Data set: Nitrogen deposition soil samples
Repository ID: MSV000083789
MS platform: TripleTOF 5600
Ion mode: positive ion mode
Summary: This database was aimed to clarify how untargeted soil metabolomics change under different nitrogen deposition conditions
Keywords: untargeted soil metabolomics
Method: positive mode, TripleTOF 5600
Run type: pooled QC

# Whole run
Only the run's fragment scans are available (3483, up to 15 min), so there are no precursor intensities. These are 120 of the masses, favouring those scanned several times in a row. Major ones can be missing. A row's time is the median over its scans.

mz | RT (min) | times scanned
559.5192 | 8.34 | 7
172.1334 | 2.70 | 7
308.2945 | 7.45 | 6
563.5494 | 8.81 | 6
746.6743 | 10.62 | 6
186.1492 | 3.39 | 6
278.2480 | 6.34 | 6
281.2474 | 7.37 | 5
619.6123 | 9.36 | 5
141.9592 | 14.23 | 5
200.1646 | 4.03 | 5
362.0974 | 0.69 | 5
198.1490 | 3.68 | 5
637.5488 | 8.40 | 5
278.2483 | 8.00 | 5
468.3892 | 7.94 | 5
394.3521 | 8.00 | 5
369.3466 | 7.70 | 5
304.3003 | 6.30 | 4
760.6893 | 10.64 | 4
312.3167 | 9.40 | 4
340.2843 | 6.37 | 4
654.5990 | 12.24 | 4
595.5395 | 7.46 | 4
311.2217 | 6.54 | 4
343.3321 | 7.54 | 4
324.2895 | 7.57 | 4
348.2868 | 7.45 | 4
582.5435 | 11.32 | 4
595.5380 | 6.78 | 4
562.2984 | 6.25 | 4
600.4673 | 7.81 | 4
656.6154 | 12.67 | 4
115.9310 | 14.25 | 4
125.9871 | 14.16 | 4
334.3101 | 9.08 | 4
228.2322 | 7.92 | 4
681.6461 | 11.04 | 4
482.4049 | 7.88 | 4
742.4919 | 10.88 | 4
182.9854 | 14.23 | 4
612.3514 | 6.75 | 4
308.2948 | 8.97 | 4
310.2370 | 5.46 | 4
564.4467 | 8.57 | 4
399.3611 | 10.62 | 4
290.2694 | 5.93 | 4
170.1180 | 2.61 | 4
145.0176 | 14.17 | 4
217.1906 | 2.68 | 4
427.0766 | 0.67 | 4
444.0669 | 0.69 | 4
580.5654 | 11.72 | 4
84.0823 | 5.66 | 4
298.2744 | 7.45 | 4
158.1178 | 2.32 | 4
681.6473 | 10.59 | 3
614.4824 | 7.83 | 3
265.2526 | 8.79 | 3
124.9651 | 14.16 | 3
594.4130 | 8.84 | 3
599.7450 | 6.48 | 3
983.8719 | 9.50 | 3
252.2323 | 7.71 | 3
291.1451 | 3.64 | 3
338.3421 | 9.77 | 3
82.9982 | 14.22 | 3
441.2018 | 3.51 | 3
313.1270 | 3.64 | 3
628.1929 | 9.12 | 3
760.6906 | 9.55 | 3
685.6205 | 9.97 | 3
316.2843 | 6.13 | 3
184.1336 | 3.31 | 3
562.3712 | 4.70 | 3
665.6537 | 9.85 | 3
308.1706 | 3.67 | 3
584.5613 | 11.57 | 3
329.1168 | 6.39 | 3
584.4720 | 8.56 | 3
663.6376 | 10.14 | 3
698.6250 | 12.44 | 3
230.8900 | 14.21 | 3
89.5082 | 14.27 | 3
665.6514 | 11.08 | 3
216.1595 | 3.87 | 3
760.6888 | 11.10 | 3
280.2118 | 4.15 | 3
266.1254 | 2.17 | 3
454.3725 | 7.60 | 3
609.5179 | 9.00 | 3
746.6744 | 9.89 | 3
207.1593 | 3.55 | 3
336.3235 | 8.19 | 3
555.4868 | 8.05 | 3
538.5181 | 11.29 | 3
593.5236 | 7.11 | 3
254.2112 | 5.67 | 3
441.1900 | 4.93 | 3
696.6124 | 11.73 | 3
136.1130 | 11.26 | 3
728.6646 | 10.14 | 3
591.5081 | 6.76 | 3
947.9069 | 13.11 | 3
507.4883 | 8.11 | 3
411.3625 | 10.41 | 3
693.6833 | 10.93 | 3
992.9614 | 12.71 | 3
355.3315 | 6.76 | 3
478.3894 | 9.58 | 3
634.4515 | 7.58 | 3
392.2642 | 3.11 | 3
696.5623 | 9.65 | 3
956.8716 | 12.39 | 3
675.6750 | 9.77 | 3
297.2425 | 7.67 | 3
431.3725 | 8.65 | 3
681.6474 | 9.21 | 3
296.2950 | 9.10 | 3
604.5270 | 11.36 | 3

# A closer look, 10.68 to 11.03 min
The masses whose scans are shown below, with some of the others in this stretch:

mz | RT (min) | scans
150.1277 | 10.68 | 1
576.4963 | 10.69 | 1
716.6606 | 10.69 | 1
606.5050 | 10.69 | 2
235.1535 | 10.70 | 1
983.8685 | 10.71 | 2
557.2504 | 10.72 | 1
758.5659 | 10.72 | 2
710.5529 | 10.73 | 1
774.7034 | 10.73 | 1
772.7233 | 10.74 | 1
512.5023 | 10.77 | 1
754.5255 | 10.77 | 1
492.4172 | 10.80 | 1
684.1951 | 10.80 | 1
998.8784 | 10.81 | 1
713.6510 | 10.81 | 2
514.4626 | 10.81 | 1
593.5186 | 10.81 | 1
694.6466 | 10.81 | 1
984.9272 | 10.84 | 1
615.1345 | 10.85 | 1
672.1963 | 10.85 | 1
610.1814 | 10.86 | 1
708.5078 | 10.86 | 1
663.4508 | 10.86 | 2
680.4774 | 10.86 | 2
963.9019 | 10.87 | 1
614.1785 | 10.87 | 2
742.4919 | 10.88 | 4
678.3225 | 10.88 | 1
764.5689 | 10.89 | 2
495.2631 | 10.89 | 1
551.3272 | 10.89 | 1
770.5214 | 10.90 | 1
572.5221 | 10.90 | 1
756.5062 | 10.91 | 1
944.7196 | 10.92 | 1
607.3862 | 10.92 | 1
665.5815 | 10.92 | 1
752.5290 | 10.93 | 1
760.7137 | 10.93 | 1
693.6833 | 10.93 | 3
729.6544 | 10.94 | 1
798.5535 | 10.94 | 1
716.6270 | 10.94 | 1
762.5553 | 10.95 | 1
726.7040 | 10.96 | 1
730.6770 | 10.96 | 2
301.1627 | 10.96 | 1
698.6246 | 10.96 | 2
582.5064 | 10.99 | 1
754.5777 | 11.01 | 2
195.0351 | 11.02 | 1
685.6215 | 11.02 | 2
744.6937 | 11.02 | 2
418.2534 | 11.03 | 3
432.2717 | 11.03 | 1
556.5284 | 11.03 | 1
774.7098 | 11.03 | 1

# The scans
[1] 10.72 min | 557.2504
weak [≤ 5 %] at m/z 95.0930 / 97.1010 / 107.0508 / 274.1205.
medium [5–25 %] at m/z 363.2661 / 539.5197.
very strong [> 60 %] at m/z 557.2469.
Best ion formula, uncertain: C32H38NaO7+. This ion alone may not settle the call.

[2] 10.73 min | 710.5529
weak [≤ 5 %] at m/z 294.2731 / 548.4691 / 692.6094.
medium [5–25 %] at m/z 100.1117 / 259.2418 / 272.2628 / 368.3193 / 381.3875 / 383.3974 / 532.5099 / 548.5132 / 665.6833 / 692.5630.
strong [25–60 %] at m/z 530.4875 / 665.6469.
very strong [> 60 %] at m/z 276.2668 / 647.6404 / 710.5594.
The ion is C41H76NO8+.

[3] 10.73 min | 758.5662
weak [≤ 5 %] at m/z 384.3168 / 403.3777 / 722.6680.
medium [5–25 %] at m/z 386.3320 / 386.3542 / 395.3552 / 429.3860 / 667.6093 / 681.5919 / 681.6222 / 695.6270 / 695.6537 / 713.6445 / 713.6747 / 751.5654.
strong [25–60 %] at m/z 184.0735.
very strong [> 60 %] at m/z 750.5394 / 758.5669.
The ion is C42H81NO8P+. Much of the strong signal is not assigned to this ion.

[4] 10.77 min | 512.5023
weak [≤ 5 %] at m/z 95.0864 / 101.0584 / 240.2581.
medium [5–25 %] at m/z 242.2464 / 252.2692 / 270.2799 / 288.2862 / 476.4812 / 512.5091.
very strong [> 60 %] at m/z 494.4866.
The ion is C32H66NO3+.

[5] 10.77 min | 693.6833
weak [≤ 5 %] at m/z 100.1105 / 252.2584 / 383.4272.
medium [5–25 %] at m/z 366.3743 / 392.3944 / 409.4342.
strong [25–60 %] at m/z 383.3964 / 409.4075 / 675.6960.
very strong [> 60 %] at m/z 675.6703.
C44H89N2O3+; most likely C44H88N2O3 as [M+H]+. No structure assigned. This scan alone may not settle the call.
Peaks: 366.3743 C24H48NO+; 383.3964 C24H51N2O+; 392.3944 C26H50NO+; 409.4075 C27H53O2+; 675.6703 C44H87N2O2+ loss of H2O

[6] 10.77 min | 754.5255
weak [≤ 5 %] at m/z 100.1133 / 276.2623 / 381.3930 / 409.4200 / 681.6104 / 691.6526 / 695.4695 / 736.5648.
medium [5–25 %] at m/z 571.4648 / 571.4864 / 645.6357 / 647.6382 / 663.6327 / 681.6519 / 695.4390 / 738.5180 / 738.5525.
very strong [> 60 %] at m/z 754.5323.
Fragments with one fitting formula: 100.1133 C6H14N+.

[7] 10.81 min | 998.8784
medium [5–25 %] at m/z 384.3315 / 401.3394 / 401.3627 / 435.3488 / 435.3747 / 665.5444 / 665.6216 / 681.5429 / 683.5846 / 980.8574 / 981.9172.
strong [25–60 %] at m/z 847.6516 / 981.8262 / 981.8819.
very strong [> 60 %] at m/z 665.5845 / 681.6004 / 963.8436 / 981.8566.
Mass differences fit NH3 to 981.8566, H2O + NH3 to 963.8436.

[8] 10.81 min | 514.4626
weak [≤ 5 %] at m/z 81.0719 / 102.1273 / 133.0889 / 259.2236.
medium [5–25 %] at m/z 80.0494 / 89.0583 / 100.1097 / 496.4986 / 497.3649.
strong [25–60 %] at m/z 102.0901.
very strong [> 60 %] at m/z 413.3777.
Tentative formulas, best first: C34H60NO2+ 0.60. If right, neutral C34H59NO2, [M+H]+. If C34H60NO2+: fragment formulas: 413.3777 C29H49O+, 102.0901 C5H12NO+, 80.0494 C5H6N+.

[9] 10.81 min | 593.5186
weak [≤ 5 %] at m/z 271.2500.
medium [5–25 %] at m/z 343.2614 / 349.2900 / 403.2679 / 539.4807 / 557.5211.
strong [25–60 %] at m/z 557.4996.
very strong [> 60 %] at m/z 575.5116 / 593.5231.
Mass differences fit H2O to 575.5116, 2 H2O to 557.4996. Tentative formulas, best first: C36H69N2O4+ 0.35.

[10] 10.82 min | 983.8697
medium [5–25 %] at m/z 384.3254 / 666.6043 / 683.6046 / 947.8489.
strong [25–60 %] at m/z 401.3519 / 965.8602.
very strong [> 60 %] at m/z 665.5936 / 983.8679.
Mass differences fit H2O to 965.8602, 2 H2O to 947.8489.

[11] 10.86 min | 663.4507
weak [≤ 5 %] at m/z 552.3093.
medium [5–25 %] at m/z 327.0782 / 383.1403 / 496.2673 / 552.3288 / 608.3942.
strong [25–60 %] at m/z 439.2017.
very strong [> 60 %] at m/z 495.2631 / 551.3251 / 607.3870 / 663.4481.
Neutral formula C42H63O4P ([M+H]+); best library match Tris(2,4-di-tert-butylphenyl)phosphate, SMILES CC(C)(C)c1ccc(OP(=O)(Oc2ccc(C(C)(C)C)cc2C(C)(C)C)Oc2ccc(C(C)(C)C)cc2C(C)(C)C)c(C(C)(C)C)c1.
Peaks: 383.1403 C22H24O4P+; 439.2017 C26H32O4P+; 495.2631 C30H40O4P+ loss of C12H24; 551.3251 C34H48O4P+ loss of C8H16; 607.3870 C38H56O4P+ loss of C4H8; 663.4481 precursor

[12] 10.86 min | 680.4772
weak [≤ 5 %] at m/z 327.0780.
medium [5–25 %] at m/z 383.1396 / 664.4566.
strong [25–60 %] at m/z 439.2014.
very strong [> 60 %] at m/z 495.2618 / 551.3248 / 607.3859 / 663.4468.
Appears at about the same time as scan 11, and together they fit one molecule, C42H63O4P, as [M+H]+ there and [M+NH4]+ here. Likely Tris(2,4-di-tert-butylphenyl)phosphate, CC(C)(C)c1ccc(OP(=O)(Oc2ccc(C(C)(C)C)cc2C(C)(C)C)Oc2ccc(C(C)(C)C)cc2C(C)(C)C)c(C(C)(C)C)c1 (C42H63O4P, [M+NH4]+). Likely class: Organic phosphoric acids and derivatives.
Peaks: 383.1396 C22H24O4P+; 439.2014 C26H32O4P+; 495.2618 C30H40O4P+ loss of C12H27N; 551.3248 C34H48O4P+ loss of C8H19N; 607.3859 C38H56O4P+ loss of C4H11N; 664.4566 C41H63NO4P+ loss of CH4
Candidates for C42H63O4P [M+NH4]+, with the chance of each: 72% Tris(2,4-di-tert-butylphenyl)phosphate, CC(C)(C)c1ccc(OP(=O)(Oc2ccc(C(C)(C)C)cc2C(C)(C)C)Oc2ccc(C(C)(C)C)cc2C(C)(C)C)c(C(C)(C)C)c1; 4% tris(3,5-ditert-butylphenyl) phosphate, CC(C)(C)c1cc(OP(=O)(Oc2cc(C(C)(C)C)cc(C(C)(C)C)c2)Oc2cc(C(C)(C)C)cc(C(C)(C)C)c2)cc(C(C)(C)C)c1; 24% other

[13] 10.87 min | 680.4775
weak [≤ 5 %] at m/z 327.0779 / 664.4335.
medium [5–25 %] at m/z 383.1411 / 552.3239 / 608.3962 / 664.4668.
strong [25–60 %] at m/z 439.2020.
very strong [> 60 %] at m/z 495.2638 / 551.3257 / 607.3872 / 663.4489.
Comes out with scan 11, and the two masses fit one molecule, C42H63O4P, as [M+H]+ there and [M+NH4]+ here. Likely Tris(2,4-di-tert-butylphenyl)phosphate, CC(C)(C)c1ccc(OP(=O)(Oc2ccc(C(C)(C)C)cc2C(C)(C)C)Oc2ccc(C(C)(C)C)cc2C(C)(C)C)c(C(C)(C)C)c1 (C42H63O4P, [M+NH4]+). Likely class: Organic phosphoric acids and derivatives.
Peaks: 383.1411 C22H24O4P+; 439.2020 C26H32O4P+; 495.2638 C30H40O4P+ loss of C12H27N; 551.3257 C34H48O4P+ loss of C8H19N; 552.3239 C33H47NO4P+ loss of C9H20; 607.3872 C38H56O4P+ loss of C4H11N; 663.4489 C42H64O4P+ loss of NH3
Candidates for C42H63O4P [M+NH4]+, with the chance of each: 71% Tris(2,4-di-tert-butylphenyl)phosphate, CC(C)(C)c1ccc(OP(=O)(Oc2ccc(C(C)(C)C)cc2C(C)(C)C)Oc2ccc(C(C)(C)C)cc2C(C)(C)C)c(C(C)(C)C)c1; 4% tris(3,5-ditert-butylphenyl) phosphate, CC(C)(C)c1cc(OP(=O)(Oc2cc(C(C)(C)C)cc(C(C)(C)C)c2)Oc2cc(C(C)(C)C)cc(C(C)(C)C)c2)cc(C(C)(C)C)c1; 25% other

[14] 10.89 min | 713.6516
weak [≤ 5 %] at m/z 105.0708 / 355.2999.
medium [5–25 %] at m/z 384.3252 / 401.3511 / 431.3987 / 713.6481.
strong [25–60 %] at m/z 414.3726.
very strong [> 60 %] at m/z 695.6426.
Best ion formula, uncertain: C46H85N2O3+.
Peaks: 384.3252 C26H42NO+; 401.3511 C26H45N2O+; 414.3726 C28H48NO+; 431.3987 C28H51N2O+; 695.6426 C46H83N2O2+ loss of H2O

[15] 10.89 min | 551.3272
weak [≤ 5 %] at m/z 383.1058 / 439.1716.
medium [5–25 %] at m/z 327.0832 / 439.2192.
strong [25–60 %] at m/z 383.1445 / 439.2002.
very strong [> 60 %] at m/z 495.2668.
C34H48O4P+; most likely C34H47O4P as [M+H]+. No structure assigned.
Peaks: 383.1445 C22H24O4P+ loss of C12H24; 439.2002 C26H32O4P+ loss of C8H16; 495.2668 C30H40O4P+ loss of C4H8
Candidates for C34H47O4P [M+H]+, with the chance of each: 28% bis(2,4-ditert-butylphenyl) phenyl phosphate, CC(C)(C)c1ccc(OP(=O)(Oc2ccccc2)Oc2ccc(C(C)(C)C)cc2C(C)(C)C)c(C(C)(C)C)c1; 3% CC(C)(C)c1ccc(OP(=O)(Oc2ccc(C(C)(C)C)cc2)Oc2ccc(C(C)(C)C)cc2C(C)(C)C)cc1 (in silico); 69% other

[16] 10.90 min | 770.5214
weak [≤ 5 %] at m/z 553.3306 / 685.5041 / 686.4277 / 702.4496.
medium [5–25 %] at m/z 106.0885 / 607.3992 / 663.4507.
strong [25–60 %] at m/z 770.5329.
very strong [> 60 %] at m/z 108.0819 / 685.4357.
Fragments with one fitting formula: 108.0819 C7H10N+, 106.0885 C4H12NO2+.

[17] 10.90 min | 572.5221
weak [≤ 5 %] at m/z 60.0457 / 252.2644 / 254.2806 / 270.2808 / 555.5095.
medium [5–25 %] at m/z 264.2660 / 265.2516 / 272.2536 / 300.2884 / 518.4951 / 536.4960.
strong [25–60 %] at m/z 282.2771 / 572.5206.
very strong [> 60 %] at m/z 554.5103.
Tentatively the lipid Cer 34:0;O4 (C34H69NO5, [M+H]+).
Peaks: 60.0457 C2H6NO+; 265.2516 C18H33O+; 282.2771 C18H36NO+; 300.2884 C18H38NO2+; 518.4951 C34H64NO2+ loss of 3 H2O; 554.5103 C34H68NO4+ loss of H2O; 572.5206 precursor

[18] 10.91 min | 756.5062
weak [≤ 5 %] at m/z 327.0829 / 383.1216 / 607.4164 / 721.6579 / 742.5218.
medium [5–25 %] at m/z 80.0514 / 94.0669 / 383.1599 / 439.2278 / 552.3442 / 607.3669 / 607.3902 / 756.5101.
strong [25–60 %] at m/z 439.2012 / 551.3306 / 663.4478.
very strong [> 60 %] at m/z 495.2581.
Fragments with one fitting formula: 94.0669 C6H8N+, 80.0514 C5H6N+.

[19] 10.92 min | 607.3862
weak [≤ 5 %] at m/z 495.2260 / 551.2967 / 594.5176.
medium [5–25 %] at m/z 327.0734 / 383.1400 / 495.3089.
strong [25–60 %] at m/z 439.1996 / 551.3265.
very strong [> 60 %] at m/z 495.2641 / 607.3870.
C38H56O4P+; most likely C38H55O4P as [M+H]+. No structure assigned.
Peaks: 383.1400 C22H24O4P+; 439.1996 C26H32O4P+ loss of C12H24; 495.2641 C30H40O4P+ loss of C8H16; 495.3089 C31H44O3P+ loss of C7H12O; 551.3265 C34H48O4P+ loss of C4H8; 607.3870 precursor
Candidates for C38H55O4P [M+H]+, with the chance of each: 16% CC(C)(C)c1ccc(OP(=O)(Oc2ccc(C(C)(C)C)cc2C(C)(C)C)Oc2ccc(C(C)(C)C)cc2C(C)(C)C)cc1 (in silico); 4% (2-tert-butylphenyl) bis(2,4-ditert-butylphenyl) phosphate, CC(C)(C)c1ccc(OP(=O)(Oc2ccccc2C(C)(C)C)Oc2ccc(C(C)(C)C)cc2C(C)(C)C)c(C(C)(C)C)c1; 80% other

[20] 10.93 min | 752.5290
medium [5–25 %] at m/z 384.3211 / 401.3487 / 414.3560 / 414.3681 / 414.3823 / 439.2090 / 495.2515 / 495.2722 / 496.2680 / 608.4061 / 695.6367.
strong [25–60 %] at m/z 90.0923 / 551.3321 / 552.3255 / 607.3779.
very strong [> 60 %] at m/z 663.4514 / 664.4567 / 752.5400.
Fragments with one fitting formula: 90.0923 C4H12NO+.

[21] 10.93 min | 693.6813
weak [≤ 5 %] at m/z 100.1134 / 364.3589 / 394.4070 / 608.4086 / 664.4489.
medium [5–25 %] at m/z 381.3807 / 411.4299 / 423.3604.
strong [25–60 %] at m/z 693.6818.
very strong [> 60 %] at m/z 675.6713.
Best ion formula, uncertain: C44H89N2O3+.
Peaks: 100.1134 C6H14N+; 381.3807 C24H49N2O+; 411.4299 C26H55N2O+; 675.6713 C44H87N2O2+ loss of H2O; 693.6818 precursor

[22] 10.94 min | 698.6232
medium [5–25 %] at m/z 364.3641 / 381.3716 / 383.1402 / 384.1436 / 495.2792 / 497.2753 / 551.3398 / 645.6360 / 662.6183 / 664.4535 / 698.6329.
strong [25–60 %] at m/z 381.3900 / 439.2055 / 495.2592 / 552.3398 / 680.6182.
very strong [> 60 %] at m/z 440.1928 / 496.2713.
Best ion formula, uncertain: C42H84NO6+. This scan alone may not settle the call. Much of the strong signal is not assigned to this ion.

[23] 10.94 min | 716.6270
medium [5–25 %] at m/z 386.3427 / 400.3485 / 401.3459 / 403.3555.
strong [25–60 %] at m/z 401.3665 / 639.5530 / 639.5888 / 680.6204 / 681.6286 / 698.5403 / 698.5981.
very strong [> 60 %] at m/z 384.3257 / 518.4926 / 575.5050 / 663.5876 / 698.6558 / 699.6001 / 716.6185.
Mass differences fit NH3 to 699.6001. Tentative formulas, best first: C49H82NO2+ 0.16.

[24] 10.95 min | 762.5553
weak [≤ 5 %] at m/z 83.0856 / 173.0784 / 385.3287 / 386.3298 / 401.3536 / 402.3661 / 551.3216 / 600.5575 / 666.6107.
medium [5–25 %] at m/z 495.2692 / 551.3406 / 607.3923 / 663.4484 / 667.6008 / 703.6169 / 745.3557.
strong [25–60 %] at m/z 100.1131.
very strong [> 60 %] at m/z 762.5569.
Fragments with one fitting formula: 100.1131 C6H14N+, 83.0856 C6H11+.

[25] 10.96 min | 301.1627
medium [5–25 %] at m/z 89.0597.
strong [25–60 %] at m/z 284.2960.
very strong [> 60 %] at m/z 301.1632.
The ion is C13H26NaO6+. This ion alone may not settle the call.

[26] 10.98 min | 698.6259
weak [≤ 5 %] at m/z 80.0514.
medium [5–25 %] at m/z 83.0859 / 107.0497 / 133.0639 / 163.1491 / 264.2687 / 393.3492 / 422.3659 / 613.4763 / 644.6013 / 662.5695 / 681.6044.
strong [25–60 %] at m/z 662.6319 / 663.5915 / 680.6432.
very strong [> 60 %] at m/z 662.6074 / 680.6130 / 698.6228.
Best ion formula, uncertain: C42H84NO6+. This scan alone may not settle the call.
Peaks: 80.0514 C5H6N+; 83.0859 C6H11+; 107.0497 C7H7O+; 133.0639 C9H9O+; 163.1491 C12H19+; 264.2687 C18H34N+; 644.6013 C42H78NO3+ loss of 3 H2O; 662.6074 C42H80NO4+ loss of 2 H2O; 663.5915 C42H79O5+ loss of H2O + NH3; 680.6130 C42H82NO5+ loss of H2O; 681.6044 C42H81O6+ loss of NH3

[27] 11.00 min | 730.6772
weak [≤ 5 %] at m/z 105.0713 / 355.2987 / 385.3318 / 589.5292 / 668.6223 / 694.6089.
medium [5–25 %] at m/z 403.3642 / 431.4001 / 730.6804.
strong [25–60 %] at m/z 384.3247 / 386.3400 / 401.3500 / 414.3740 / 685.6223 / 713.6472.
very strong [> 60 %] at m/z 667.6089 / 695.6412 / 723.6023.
Mass differences fit NH3 to 713.6472, H2O + NH3 to 695.6412, C2H7N to 685.6223.

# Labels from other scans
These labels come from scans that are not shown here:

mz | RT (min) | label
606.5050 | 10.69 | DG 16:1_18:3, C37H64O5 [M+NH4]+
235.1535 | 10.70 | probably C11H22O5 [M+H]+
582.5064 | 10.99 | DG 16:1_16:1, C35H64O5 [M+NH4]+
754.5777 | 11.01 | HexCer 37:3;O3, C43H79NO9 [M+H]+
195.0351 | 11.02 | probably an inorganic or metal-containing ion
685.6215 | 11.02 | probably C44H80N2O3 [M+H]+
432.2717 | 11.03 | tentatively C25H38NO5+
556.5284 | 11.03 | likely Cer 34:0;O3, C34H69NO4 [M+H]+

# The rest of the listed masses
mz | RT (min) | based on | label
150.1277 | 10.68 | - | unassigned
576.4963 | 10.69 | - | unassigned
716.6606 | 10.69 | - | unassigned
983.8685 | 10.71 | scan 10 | unassigned
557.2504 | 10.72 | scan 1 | tentatively C32H38NaO7+
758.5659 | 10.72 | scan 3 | probably C42H81NO8P+ (the spectrum may be mixed)
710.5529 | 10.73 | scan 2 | probably C41H76NO8+
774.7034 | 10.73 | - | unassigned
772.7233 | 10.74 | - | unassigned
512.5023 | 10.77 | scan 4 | probably C32H66NO3+
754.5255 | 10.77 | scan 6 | unassigned
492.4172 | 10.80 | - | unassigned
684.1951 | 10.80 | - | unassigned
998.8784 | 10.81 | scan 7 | unassigned
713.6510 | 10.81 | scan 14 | tentatively C46H85N2O3+
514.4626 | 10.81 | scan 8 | unassigned
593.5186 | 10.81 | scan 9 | unassigned
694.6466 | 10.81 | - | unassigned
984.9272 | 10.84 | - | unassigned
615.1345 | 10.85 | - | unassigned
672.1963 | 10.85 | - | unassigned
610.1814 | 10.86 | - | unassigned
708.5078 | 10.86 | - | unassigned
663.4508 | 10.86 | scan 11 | putatively Tris(2,4-di-tert-butylphenyl)phosphate, C42H63O4P [M+H]+, usually a lab contaminant
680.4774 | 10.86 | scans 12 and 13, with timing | probably [M+NH4]+ of the molecule that gives 663.4508 (putatively Tris(2,4-di-tert-butylphenyl)phosphate), usually a lab contaminant
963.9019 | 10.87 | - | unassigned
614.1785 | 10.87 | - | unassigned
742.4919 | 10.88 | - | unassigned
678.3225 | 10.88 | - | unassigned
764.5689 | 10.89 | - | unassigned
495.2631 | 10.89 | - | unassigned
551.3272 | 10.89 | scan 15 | probably C34H47O4P [M+H]+
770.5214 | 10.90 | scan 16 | unassigned
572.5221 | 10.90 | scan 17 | tentatively Cer 34:0;O4, C34H69NO5 [M+H]+
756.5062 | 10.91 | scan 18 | unassigned
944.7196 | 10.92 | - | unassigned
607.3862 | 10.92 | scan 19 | probably C38H55O4P [M+H]+
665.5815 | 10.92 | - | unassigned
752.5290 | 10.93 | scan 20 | unassigned
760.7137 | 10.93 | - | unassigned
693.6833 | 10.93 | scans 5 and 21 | probably C44H88N2O3 [M+H]+
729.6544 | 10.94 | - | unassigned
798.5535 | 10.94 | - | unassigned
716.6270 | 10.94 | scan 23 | unassigned
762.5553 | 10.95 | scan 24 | unassigned
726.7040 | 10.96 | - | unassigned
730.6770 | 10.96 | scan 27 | unassigned
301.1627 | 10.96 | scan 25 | probably C13H26NaO6+
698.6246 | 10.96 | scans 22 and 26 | tentatively C42H84NO6+ (the spectrum may be mixed)
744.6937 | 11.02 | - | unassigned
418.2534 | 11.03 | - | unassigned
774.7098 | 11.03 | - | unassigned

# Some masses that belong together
- At 10.86 min, 2 masses probably come from one molecule, putatively Tris(2,4-di-tert-butylphenyl)phosphate (C42H63O4P), usually a lab contaminant: 663.4508 [M+H]+ and 680.4774 [M+NH4]+.